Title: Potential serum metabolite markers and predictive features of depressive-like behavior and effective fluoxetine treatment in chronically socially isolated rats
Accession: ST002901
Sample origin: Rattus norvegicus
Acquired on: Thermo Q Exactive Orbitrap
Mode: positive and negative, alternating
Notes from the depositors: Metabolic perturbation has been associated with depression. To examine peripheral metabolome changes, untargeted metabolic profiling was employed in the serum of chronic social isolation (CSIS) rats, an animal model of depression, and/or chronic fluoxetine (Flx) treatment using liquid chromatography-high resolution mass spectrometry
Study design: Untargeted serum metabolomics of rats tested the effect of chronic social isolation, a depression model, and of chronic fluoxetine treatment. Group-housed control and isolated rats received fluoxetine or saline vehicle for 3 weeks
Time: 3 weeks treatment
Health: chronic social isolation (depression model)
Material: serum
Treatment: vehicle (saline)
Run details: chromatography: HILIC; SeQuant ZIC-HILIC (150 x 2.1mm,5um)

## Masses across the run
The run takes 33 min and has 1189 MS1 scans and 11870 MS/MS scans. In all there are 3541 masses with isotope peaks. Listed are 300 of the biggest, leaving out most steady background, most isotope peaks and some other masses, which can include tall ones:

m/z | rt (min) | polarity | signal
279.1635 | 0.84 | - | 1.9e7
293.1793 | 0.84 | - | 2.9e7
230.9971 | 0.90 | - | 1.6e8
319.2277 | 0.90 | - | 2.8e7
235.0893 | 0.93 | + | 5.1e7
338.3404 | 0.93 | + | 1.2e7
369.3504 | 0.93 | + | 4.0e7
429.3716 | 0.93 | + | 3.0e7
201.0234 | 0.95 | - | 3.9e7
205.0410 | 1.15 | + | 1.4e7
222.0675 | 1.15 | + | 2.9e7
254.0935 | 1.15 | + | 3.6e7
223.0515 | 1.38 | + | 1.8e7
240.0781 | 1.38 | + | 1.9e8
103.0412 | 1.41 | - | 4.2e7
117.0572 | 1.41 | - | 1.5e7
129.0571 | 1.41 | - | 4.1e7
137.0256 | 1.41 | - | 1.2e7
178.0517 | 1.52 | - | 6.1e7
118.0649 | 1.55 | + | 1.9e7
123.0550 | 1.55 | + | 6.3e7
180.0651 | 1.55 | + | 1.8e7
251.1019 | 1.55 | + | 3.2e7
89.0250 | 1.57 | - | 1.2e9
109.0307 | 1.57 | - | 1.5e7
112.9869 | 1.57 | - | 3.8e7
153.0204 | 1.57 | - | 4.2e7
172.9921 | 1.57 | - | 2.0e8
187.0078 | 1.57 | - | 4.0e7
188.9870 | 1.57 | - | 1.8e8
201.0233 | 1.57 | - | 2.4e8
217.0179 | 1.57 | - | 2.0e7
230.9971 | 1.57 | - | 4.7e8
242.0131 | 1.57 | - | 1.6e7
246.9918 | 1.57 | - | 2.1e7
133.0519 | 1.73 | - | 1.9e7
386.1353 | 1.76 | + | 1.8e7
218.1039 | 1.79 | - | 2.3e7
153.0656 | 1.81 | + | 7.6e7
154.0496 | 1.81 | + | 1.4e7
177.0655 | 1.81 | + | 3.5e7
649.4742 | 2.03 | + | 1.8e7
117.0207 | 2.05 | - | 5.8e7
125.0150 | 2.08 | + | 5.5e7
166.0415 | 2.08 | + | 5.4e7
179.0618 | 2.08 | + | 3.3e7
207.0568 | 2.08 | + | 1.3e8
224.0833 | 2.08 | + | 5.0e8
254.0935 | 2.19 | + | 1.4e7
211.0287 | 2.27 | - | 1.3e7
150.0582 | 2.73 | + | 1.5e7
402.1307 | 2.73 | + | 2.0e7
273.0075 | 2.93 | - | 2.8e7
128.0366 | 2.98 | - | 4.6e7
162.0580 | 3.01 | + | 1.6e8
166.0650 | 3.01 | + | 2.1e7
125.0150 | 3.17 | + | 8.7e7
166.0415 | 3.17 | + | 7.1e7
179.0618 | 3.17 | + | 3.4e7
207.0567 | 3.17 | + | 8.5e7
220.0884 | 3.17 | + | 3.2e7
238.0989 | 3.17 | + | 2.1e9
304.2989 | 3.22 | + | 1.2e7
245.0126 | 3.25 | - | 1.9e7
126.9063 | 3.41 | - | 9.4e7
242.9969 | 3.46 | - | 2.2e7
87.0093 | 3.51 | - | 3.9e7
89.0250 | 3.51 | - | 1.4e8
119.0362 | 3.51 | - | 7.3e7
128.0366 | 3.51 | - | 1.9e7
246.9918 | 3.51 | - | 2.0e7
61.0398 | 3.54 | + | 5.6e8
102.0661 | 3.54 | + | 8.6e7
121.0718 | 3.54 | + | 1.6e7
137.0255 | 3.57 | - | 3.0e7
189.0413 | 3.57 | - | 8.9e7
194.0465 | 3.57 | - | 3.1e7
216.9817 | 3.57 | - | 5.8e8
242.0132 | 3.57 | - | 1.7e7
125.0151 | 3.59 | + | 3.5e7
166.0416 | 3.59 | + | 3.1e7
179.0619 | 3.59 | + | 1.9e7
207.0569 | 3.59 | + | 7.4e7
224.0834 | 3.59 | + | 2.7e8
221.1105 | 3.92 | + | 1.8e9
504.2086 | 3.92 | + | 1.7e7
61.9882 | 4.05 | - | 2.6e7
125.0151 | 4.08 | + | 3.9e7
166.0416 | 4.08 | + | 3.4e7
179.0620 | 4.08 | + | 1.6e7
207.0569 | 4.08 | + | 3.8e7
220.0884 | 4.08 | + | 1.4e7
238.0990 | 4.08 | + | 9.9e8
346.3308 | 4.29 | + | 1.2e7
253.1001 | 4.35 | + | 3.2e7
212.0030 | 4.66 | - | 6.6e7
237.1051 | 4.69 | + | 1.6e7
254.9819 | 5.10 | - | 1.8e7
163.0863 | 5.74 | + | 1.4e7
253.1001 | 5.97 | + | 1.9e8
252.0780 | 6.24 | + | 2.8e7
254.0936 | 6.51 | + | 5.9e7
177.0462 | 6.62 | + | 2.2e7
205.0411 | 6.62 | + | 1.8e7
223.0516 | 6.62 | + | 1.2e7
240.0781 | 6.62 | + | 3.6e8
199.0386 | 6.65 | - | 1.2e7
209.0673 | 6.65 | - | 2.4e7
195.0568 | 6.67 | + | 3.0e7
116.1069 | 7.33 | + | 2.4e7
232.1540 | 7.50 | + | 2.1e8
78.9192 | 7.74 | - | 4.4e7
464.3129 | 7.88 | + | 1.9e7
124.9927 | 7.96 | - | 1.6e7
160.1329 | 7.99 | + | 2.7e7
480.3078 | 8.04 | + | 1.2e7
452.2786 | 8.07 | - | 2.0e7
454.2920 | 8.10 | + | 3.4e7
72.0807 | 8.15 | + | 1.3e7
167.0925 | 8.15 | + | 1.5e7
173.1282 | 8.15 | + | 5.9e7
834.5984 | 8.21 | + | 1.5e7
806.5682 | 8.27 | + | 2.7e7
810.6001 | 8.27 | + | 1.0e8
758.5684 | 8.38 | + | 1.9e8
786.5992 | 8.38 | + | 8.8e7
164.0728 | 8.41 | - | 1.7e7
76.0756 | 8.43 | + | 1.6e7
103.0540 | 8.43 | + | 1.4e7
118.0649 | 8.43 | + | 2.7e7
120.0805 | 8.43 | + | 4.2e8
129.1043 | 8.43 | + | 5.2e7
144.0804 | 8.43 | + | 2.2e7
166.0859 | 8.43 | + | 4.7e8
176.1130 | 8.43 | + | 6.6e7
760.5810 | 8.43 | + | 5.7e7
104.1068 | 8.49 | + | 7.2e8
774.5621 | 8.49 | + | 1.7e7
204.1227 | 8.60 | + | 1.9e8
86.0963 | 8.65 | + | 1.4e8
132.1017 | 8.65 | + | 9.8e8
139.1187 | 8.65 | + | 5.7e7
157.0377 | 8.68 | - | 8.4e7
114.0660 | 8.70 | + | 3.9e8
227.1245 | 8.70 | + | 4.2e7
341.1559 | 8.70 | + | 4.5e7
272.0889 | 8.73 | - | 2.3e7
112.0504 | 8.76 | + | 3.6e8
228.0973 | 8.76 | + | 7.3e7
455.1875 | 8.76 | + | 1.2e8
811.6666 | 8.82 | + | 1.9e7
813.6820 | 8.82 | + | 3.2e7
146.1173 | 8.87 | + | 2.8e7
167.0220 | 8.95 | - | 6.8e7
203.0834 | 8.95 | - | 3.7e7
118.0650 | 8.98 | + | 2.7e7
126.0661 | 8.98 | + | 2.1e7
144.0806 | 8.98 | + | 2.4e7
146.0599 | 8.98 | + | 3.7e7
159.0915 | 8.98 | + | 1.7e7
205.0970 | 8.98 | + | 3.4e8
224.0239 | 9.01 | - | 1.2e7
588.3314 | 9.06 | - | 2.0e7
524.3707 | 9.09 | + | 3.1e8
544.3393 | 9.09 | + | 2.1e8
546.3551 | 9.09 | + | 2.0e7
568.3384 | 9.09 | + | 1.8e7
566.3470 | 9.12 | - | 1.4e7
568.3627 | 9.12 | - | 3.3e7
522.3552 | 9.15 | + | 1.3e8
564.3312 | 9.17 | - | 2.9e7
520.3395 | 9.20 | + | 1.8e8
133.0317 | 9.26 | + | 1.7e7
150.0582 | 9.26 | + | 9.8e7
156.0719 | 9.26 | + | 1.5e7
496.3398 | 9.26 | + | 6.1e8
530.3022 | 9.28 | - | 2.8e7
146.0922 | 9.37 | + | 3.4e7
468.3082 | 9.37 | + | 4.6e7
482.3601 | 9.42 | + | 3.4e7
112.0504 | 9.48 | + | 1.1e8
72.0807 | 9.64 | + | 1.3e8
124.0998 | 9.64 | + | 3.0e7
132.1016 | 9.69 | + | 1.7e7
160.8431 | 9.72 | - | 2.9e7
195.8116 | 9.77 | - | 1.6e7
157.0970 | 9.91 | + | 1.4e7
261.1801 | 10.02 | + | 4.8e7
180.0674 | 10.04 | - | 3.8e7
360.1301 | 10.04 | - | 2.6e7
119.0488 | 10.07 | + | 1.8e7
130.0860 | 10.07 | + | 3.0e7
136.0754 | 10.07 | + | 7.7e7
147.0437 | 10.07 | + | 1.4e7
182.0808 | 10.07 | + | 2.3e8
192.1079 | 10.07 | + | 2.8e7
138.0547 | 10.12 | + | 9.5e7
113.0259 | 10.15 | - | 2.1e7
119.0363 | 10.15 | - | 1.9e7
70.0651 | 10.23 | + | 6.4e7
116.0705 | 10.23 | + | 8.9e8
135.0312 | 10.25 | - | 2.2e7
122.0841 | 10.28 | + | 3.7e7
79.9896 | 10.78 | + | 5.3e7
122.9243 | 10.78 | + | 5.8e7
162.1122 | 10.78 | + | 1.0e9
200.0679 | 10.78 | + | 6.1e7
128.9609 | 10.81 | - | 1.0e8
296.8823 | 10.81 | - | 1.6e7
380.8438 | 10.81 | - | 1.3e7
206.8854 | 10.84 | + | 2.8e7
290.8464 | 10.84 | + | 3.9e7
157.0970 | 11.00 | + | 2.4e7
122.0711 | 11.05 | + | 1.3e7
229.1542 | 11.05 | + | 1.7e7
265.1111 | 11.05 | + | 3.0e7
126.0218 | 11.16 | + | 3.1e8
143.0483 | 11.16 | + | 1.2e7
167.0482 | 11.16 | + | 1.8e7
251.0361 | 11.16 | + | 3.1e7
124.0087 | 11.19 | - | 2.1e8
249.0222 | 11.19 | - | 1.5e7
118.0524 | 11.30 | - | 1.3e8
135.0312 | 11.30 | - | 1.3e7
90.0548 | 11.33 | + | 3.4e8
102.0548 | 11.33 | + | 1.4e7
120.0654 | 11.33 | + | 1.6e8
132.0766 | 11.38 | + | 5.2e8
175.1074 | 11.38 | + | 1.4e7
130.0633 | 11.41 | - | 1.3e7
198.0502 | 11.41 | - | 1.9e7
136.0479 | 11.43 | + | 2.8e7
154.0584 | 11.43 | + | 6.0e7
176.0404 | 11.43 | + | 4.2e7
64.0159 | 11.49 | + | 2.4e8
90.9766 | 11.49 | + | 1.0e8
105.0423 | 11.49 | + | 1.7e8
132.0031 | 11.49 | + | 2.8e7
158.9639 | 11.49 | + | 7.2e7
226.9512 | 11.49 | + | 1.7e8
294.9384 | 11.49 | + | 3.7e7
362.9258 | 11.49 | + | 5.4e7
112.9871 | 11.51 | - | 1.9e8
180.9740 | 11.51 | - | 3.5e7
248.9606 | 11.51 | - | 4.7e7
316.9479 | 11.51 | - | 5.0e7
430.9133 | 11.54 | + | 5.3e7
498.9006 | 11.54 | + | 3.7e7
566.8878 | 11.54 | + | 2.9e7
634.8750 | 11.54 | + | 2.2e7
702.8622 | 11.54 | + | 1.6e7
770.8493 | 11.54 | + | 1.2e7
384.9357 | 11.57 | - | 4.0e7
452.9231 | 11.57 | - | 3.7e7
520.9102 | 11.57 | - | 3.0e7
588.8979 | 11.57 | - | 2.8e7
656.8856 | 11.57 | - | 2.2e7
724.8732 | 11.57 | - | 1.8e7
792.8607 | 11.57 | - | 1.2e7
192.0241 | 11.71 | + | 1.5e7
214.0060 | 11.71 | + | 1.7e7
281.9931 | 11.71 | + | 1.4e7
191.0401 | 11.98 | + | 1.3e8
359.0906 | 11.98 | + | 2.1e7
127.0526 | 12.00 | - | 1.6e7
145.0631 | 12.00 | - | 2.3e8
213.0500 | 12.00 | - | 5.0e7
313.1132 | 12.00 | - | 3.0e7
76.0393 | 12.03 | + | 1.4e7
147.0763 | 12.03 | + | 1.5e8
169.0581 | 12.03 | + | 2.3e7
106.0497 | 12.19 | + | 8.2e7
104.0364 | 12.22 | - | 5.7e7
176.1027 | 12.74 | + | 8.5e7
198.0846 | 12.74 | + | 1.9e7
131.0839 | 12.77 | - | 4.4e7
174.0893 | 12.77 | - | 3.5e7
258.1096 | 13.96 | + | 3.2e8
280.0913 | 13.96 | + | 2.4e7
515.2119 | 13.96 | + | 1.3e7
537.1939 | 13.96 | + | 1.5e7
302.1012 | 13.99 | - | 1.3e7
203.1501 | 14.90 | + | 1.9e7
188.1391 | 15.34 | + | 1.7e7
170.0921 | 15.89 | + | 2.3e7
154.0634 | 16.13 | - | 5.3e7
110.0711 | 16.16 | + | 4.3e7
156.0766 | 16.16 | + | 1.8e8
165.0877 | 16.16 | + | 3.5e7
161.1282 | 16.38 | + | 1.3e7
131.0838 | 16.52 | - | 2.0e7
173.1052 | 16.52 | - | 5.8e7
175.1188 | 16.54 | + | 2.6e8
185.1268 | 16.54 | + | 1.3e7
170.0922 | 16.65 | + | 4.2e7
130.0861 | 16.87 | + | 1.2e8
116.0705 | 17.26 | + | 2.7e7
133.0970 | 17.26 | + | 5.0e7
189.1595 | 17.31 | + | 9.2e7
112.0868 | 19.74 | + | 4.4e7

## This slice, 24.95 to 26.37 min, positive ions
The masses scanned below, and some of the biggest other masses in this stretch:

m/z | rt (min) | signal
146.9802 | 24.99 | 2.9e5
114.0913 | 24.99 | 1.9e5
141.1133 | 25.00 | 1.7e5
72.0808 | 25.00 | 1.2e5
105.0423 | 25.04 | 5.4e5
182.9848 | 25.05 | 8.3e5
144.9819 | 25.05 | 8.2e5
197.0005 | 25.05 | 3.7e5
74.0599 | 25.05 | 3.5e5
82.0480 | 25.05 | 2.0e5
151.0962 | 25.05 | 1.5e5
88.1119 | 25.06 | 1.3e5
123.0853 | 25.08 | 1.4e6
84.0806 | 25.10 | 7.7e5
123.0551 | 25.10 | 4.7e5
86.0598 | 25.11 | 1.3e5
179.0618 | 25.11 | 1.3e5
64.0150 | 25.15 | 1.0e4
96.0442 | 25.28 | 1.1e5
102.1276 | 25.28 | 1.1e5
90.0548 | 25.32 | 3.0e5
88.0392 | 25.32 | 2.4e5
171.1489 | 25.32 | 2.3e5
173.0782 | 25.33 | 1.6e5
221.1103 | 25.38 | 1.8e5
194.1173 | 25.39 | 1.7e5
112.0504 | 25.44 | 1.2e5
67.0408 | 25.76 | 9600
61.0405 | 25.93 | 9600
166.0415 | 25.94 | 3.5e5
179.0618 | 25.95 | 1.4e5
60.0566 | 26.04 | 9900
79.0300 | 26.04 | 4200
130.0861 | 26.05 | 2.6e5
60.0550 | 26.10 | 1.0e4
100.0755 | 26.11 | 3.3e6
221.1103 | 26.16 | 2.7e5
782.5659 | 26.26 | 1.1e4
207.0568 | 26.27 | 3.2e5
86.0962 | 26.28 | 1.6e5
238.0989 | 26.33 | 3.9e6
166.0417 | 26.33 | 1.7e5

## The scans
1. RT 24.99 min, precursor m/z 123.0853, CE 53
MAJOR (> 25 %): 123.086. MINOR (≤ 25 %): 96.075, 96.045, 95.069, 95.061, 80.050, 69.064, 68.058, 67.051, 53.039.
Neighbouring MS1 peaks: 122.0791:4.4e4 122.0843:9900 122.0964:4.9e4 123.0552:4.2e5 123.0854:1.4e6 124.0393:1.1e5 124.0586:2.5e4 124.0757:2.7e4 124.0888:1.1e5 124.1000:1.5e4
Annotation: Mass differences fit HCN to 96.075.

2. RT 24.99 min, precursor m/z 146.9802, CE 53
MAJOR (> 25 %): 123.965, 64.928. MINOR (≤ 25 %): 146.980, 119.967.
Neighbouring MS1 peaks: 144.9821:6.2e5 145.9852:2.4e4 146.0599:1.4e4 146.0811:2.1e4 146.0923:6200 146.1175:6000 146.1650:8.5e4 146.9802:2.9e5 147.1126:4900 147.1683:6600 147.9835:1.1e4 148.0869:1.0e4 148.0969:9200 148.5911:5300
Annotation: Reads as inorganic or metal-containing ion.

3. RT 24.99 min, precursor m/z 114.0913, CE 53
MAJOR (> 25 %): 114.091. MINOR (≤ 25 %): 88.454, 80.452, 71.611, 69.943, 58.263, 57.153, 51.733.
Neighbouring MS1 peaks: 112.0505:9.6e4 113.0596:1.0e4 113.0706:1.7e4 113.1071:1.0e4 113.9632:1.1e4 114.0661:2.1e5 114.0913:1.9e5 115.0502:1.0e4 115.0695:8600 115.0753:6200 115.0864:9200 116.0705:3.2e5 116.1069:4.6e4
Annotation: Composition C6H12NO+; not identified further. This scan alone may not settle the call. The spectrum may be mixed.

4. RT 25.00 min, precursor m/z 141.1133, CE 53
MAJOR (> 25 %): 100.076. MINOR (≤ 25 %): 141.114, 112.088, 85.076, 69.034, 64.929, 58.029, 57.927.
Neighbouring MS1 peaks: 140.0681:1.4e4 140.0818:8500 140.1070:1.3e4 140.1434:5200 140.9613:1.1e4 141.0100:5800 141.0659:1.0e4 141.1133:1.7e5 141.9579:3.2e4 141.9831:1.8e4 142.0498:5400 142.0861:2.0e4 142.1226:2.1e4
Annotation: Best ion formula, uncertain: C6H13N4+. Some main peaks are unassigned, so the spectrum may be mixed.

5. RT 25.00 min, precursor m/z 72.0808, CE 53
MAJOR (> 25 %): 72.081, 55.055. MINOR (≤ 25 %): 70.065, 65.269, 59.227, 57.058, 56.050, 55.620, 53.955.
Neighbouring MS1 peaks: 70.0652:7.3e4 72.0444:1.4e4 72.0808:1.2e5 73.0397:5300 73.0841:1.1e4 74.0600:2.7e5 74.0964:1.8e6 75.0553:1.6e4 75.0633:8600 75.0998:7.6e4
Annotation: Mass differences fit NH3 to 55.055. Peaks explained: 56.050 C3H6N+, 55.055 C4H7+. Ion C4H10N+, likely [M+H]+ of C4H9N; structure open.
Chance of each structure for C4H9N [M+H]+: Pyrrolidine, C1CCNC1 0.25; N-methylprop-2-en-1-amine, C=CCNC 0.04; something else 0.71

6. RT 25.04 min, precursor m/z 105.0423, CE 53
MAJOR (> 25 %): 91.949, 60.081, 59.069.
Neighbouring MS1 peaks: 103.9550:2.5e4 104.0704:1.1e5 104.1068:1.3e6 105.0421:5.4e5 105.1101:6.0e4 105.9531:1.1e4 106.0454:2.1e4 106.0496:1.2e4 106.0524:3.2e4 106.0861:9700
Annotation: Best ion formula, uncertain: C4H6N2Na+. Another ion of the same compound would help confirm this.

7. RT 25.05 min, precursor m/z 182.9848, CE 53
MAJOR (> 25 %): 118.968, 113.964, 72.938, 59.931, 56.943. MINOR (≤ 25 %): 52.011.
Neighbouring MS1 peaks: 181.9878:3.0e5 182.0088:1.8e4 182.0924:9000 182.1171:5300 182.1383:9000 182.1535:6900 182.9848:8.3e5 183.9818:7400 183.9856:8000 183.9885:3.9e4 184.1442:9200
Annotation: Reads as inorganic or metal-containing ion.

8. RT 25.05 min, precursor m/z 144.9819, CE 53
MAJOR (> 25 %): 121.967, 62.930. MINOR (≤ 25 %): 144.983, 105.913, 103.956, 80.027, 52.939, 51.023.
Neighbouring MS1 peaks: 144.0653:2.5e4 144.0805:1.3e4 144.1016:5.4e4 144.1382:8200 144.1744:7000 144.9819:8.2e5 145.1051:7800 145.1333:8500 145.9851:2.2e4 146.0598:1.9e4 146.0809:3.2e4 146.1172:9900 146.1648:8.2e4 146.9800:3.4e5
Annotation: Reads as inorganic or metal-containing ion.

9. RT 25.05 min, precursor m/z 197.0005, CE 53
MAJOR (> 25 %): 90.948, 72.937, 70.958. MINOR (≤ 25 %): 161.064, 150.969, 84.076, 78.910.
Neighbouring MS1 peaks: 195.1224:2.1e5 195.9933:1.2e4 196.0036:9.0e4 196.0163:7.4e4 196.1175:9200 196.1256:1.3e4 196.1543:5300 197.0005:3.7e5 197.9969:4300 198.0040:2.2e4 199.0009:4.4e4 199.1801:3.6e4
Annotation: Reads as inorganic or metal-containing ion.

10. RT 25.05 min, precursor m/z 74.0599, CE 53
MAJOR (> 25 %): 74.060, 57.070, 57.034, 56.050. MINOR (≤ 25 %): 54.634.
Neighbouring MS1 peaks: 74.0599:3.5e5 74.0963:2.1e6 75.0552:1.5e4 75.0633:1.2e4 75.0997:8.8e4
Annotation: Mass differences fit H2O to 56.050. Ion C3H8NO+, likely [M+H]+ of C3H7NO; structure open. The spectrum may be mixed.

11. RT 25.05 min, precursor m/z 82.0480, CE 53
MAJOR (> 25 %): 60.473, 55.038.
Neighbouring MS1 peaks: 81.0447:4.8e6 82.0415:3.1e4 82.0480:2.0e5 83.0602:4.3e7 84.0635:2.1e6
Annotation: Mass differences fit HCN to 55.038. Composition C4H5N2+; not identified further. The selected precursor is its M+1 isotope peak.

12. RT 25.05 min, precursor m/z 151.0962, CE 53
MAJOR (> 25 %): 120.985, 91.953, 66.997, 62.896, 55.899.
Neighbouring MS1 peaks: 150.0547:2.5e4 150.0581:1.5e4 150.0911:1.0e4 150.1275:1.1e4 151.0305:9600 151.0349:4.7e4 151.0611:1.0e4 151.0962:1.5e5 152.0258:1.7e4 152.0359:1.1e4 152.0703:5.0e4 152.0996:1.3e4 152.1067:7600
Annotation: Ion C6H15O4+, likely [M+H]+ of C6H14O4; structure open. Some main peaks are unassigned, so the spectrum may be mixed.

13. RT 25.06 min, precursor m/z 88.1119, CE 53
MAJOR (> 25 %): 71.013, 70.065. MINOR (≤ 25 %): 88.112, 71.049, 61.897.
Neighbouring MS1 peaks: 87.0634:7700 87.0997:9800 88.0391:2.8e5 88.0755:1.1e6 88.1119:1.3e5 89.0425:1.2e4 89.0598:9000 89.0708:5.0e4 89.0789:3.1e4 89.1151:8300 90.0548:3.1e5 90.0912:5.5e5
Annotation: Best ion formula, uncertain: C5H14N+. The spectrum may be mixed.

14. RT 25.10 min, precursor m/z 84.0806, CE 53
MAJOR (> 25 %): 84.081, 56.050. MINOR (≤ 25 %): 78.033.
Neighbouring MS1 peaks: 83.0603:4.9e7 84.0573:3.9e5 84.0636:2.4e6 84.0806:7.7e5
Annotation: Mass differences fit C2H4 to 56.050. Composition C5H10N+; not identified further. This scan alone may not settle the call. The spectrum may be mixed.
Chance of each structure for C5H11NO [M+H-H2O]+: N-Butylformamide, CCCCNC=O 0.16; Diethylformamide, CCN(C=O)CC 0.03; something else 0.81

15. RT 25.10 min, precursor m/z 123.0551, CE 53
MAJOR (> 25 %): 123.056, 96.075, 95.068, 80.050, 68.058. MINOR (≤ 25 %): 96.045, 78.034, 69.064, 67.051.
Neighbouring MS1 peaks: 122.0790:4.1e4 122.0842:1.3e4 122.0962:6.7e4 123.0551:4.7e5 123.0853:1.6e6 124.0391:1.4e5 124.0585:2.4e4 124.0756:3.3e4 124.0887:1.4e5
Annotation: Mass differences fit HNCO to 80.050. Composition C6H7N2O+; not identified further. The spectrum may be mixed.

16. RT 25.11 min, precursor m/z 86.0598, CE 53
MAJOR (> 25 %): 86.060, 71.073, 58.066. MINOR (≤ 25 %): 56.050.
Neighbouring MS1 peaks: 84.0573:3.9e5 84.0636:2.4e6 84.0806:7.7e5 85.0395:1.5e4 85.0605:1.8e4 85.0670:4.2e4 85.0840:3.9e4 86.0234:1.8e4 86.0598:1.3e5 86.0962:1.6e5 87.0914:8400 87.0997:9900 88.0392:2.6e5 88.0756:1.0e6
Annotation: Mass differences fit CO to 58.066, CH2O to 56.050. Peaks explained: 58.066 C3H8N+, 56.050 C3H6N+. Ion C4H8NO+, likely [M+H]+ of C4H7NO; structure open. The spectrum may be mixed.

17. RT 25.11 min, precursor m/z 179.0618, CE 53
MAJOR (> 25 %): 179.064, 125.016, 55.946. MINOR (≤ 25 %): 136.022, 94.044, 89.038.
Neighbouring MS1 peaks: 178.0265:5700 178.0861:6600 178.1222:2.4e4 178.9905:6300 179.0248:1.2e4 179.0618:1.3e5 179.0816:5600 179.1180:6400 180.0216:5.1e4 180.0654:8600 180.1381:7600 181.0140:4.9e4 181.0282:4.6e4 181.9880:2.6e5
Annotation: Composition C11H12Cl+; not identified further. Class: Benzene and substituted derivatives. This scan alone may not settle the call.
Chance of each structure for C11H13ClO [M+H-H2O]+: 1-(2-chlorophenyl)cyclopentan-1-ol, OC1(c2ccccc2Cl)CCCC1 0.05; (2-chlorophenyl)-cyclobutylmethanol, OC(c1ccccc1Cl)C1CCC1 0.04; 1-[(2-chlorophenyl)methyl]cyclobutan-1-ol, OC1(Cc2ccccc2Cl)CCC1 0.03; (4-chlorophenyl)-cyclobutylmethanol, OC(c1ccc(Cl)cc1)C1CCC1 0.03; something else 0.85

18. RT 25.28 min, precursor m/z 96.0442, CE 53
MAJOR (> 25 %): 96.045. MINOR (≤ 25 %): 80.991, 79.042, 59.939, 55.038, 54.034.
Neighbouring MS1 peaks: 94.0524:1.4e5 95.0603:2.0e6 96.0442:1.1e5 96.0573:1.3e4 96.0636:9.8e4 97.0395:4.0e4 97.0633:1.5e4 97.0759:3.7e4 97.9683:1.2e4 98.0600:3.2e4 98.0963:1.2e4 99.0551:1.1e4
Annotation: [M+H]+ of C5H5NO; best candidate, uncertain: Pyridine-N-oxide, [O-][n+]1ccccc1. The spectrum may be mixed.
Chance of each structure for C5H5NO [M+H]+: Pyridine-N-oxide, [O-][n+]1ccccc1 0.51; 2-methyl-1-oxa-4-azacyclohexa-2,4,5-triene, CC1=CN=C=CO1 0.06; something else 0.43

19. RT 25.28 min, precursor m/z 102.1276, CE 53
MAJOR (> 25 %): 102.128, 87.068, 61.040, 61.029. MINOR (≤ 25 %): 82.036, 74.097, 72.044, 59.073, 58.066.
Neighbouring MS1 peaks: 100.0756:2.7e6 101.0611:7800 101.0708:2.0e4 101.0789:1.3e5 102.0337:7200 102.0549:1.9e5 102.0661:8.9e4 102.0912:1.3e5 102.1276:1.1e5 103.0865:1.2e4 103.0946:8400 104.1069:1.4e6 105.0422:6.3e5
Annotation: Composition C6H16N+; not identified further. Some main peaks are unassigned, so the spectrum may be mixed. The spectrum may be mixed.

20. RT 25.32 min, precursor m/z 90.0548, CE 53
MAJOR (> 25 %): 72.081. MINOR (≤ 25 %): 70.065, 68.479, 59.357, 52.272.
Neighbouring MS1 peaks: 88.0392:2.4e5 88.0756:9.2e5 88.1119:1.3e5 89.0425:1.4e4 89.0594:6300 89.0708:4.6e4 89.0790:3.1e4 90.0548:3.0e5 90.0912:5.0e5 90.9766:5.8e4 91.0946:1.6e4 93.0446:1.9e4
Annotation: Composition C3H8NO2+; not identified further. Some main peaks are unassigned, so the spectrum may be mixed. The spectrum may be mixed.

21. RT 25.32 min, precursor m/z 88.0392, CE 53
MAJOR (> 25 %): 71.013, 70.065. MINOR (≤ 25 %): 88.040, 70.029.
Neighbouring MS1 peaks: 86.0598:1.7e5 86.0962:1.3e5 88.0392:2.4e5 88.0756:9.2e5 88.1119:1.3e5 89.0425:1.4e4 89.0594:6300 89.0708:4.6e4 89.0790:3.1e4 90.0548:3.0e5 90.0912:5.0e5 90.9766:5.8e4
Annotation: Mass differences fit NH3 to 71.013. Composition C3H6NO2+; not identified further. The spectrum may be mixed.

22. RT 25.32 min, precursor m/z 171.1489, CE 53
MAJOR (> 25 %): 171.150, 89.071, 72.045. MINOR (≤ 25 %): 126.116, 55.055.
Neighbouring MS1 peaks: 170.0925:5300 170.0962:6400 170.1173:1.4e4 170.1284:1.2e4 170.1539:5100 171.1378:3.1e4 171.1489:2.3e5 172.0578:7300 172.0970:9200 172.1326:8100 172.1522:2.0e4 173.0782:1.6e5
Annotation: Ion C9H19N2O+, likely [M+H]+ of C9H18N2O; structure open. Class: Organic carbonic acids and derivatives.

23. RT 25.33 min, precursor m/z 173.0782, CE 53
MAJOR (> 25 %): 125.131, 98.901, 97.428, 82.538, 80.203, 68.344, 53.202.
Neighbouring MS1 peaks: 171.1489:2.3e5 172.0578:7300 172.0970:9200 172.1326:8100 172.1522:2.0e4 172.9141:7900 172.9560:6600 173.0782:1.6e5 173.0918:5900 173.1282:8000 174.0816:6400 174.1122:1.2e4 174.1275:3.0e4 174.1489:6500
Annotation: Best ion formula, uncertain: C6H14NaO4+. Another ion of the same compound would help confirm this. Some main peaks are unassigned, so the spectrum may be mixed.

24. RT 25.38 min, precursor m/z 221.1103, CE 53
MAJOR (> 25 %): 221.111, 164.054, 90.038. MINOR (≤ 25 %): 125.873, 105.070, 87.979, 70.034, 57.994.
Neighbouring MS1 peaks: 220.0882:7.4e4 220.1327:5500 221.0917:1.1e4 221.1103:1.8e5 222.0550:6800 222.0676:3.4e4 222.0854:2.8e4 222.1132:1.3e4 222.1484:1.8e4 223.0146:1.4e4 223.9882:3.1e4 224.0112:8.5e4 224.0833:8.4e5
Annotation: Fragments: 164.054 C9H10NS+, 105.070 C8H9+, 90.038 C3H8NS+. [M+H]+ of C12H16N2S; best candidate, uncertain: Xylazine, Cc1cccc(C)c1NC1=NCCCS1.

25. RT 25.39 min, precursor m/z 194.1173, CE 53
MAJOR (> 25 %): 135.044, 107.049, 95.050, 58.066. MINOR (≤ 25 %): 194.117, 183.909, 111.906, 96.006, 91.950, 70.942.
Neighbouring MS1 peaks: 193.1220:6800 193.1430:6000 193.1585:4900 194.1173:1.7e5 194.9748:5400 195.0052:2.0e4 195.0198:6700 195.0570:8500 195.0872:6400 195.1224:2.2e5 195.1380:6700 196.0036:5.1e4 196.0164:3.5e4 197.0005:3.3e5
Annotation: Mass differences fit C3H9N to 135.044.

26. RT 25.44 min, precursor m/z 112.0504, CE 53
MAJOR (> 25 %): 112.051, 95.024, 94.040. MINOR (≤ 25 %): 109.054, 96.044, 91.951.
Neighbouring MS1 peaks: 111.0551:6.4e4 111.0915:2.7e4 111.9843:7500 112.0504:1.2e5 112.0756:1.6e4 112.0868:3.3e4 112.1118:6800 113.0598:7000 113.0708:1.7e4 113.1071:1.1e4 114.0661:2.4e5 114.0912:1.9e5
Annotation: Mass differences fit NH3 to 95.024, H2O to 94.040. Tentatively Cytosine, N=c1ccnc(O)[nH]1 or a related isomer (C4H5N3O, [M+H]+).
Chance of each structure for C4H5N3O [M+H]+: Cytosine, N=c1ccnc(O)[nH]1 0.47; Isocytosine, Nc1nc(=O)cc[nH]1 0.05; something else 0.48

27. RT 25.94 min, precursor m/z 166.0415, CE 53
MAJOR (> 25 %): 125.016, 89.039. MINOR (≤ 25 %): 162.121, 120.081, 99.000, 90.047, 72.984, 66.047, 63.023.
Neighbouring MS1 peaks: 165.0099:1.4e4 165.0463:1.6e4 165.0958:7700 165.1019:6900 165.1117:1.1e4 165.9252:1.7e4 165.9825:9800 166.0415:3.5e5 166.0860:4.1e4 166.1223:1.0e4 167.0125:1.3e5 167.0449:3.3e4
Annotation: Peaks explained: 125.016 C7H6Cl+, 89.039 C7H5+. Composition C9H9ClN+; not identified further. Class: Benzene and substituted derivatives.

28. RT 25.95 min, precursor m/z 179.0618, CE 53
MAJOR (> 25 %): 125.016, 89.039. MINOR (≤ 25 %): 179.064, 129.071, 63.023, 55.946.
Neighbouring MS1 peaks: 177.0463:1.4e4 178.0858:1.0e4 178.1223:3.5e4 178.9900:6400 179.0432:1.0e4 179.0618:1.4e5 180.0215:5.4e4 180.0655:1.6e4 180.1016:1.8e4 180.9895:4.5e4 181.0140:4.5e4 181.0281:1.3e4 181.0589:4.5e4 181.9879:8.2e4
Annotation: Assigned ions: 129.071 C10H9+, 125.016 C7H6Cl+, 89.039 C7H5+. Composition C11H12Cl+; not identified further. Class: Benzene and substituted derivatives.

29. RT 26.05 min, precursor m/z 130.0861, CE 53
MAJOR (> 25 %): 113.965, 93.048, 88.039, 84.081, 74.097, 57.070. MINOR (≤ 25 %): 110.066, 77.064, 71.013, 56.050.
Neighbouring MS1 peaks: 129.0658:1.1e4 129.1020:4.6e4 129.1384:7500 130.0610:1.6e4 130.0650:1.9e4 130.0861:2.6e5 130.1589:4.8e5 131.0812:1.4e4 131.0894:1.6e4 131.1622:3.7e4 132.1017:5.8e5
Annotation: Ion C6H12NO2+, likely [M+H]+ of C6H11NO2; structure open. Class: Carboxylic acids and derivatives.
Chance of each structure for C6H11NO2 [M+H]+: Pipecolic acid, O=C(O)C1CCCCN1 0.16; 2-iminohexanoic acid, CCCCC(=N)C(=O)O 0.04; something else 0.80

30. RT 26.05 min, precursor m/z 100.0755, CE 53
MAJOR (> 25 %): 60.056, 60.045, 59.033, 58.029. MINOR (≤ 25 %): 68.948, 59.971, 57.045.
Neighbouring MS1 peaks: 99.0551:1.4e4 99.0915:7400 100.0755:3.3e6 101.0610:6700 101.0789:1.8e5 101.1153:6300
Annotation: Composition C5H10NO+; not identified further.

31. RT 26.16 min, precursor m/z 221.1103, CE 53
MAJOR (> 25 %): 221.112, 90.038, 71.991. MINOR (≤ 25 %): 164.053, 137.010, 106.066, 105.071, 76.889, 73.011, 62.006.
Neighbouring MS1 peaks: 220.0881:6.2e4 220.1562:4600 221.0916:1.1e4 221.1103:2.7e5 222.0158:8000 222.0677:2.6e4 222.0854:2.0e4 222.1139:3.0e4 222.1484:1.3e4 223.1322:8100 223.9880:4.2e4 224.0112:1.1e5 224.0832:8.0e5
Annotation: Assigned product ions: 164.053 C9H10NS+, 105.071 C8H9+, 90.038 C3H8NS+, 71.991 C2H2NS+. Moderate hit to Xylazine, Cc1cccc(C)c1NC1=NCCCS1; C12H16N2S as [M+H]+. The formula is firmer than the structure.

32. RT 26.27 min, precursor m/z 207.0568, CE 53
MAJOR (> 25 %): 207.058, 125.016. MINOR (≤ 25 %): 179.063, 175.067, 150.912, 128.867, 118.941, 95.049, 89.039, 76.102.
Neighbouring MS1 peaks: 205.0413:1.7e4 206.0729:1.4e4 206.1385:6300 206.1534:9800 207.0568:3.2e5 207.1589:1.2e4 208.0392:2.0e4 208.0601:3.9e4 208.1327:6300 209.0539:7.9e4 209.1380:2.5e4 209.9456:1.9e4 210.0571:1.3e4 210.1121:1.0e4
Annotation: Composition C12H12ClO+; not identified further. Class: Benzene and substituted derivatives.

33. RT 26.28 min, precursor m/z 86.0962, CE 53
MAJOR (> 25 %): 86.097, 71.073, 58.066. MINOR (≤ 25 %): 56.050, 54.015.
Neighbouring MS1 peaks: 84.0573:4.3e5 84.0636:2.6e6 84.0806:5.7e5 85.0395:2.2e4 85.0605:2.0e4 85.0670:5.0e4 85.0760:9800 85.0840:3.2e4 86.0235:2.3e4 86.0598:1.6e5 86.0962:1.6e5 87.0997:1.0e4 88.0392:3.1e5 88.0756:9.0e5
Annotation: Composition C5H12N+; not identified further. Class: Organonitrogen compounds.

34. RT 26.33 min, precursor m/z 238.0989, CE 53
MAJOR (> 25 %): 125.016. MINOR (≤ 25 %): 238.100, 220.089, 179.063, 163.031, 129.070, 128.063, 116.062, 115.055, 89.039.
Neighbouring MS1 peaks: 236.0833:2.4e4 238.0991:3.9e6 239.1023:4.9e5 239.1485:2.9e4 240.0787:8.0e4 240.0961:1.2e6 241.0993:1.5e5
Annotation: Diagnostic: 125.016 chlorobenzyl. Putatively Ketamine (C13H16ClNO, [M+H]+): CNC1(c2ccccc2Cl)CCCCC1=O

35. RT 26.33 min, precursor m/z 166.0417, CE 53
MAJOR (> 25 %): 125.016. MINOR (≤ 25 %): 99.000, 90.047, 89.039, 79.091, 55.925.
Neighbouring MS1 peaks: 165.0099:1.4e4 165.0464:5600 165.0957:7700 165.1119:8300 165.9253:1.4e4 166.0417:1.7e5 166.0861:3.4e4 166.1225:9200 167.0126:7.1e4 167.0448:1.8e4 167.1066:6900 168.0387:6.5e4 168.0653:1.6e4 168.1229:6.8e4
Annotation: Composition C9H9ClN+; not identified further. Class: Benzene and substituted derivatives.

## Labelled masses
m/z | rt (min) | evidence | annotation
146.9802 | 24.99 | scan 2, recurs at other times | probably an inorganic or metal-containing ion (perhaps background, or a peak's tail)
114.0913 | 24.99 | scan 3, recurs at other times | probably C6H12NO+ (the spectrum may be mixed) (perhaps background, or a peak's tail)
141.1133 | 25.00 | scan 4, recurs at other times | tentatively C6H13N4+ (the spectrum may be mixed) (perhaps background, or a peak's tail)
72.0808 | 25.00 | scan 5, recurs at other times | probably C4H9N [M+H]+ (perhaps background, or a peak's tail)
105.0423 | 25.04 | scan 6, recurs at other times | tentatively C4H6N2Na+ (perhaps background, or a peak's tail)
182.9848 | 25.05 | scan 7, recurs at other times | probably an inorganic or metal-containing ion (perhaps background, or a peak's tail)
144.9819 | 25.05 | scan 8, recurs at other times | probably an inorganic or metal-containing ion (perhaps background, or a peak's tail)
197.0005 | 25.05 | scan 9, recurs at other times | probably an inorganic or metal-containing ion (perhaps background, or a peak's tail)
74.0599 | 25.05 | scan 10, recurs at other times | probably C3H7NO [M+H]+ (the spectrum may be mixed) (perhaps background, or a peak's tail)
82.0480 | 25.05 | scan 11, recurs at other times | perhaps an isotope peak of C4H5N2+ (perhaps background, or a peak's tail)
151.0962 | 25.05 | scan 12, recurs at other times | probably C6H14O4 [M+H]+ (the spectrum may be mixed) (perhaps background, or a peak's tail)
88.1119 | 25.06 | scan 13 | tentatively C5H14N+ (the spectrum may be mixed)
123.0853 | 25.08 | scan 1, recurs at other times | unknown (perhaps background, or a peak's tail)
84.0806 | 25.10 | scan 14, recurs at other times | probably C5H10N+ (the spectrum may be mixed) (perhaps background, or a peak's tail)
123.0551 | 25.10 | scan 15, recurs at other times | probably C6H7N2O+ (the spectrum may be mixed) (perhaps background, or a peak's tail)
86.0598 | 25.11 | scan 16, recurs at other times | probably C4H7NO [M+H]+ (the spectrum may be mixed) (perhaps background, or a peak's tail)
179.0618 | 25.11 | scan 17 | probably C11H12Cl+
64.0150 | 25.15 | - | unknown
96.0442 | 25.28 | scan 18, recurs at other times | tentatively Pyridine-N-oxide, C5H5NO [M+H]+ (the spectrum may be mixed) (perhaps background, or a peak's tail)
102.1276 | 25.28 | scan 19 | probably C6H16N+ (the spectrum may be mixed)
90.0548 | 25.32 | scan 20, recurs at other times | probably C3H8NO2+ (the spectrum may be mixed) (perhaps background, or a peak's tail)
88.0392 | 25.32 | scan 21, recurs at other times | probably C3H6NO2+ (the spectrum may be mixed) (perhaps background, or a peak's tail)
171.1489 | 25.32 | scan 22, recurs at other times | probably C9H18N2O [M+H]+ (perhaps background, or a peak's tail)
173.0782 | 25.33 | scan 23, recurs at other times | tentatively C6H14NaO4+ (the spectrum may be mixed) (perhaps background, or a peak's tail)
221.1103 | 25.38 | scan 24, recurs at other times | tentatively Xylazine, C12H16N2S [M+H]+ (perhaps background, or a peak's tail)
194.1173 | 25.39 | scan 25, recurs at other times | unknown (perhaps background, or a peak's tail)
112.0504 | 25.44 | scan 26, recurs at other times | tentatively Cytosine or an isomer, C4H5N3O [M+H]+ (perhaps background, or a peak's tail)
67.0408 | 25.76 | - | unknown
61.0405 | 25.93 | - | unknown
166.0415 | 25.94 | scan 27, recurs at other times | C9H9ClN+ (perhaps background, or a peak's tail)
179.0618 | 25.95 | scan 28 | C11H12Cl+
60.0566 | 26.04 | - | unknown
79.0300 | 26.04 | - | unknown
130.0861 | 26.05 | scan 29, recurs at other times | probably C6H11NO2 [M+H]+ (perhaps background, or a peak's tail)
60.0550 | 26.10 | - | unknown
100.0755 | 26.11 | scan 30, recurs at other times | C5H10NO+ (perhaps background, or a peak's tail)
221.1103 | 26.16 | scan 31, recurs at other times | tentatively Xylazine or an isomer, C12H16N2S [M+H]+ (perhaps background, or a peak's tail)
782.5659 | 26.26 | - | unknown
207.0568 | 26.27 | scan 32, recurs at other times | C12H12ClO+ (perhaps background, or a peak's tail)
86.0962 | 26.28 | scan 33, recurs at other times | C5H12N+ (perhaps background, or a peak's tail)
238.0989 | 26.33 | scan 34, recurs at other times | putatively Ketamine, C13H16ClNO [M+H]+ (perhaps background, or a peak's tail)
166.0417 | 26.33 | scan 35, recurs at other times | C9H9ClN+ (perhaps background, or a peak's tail)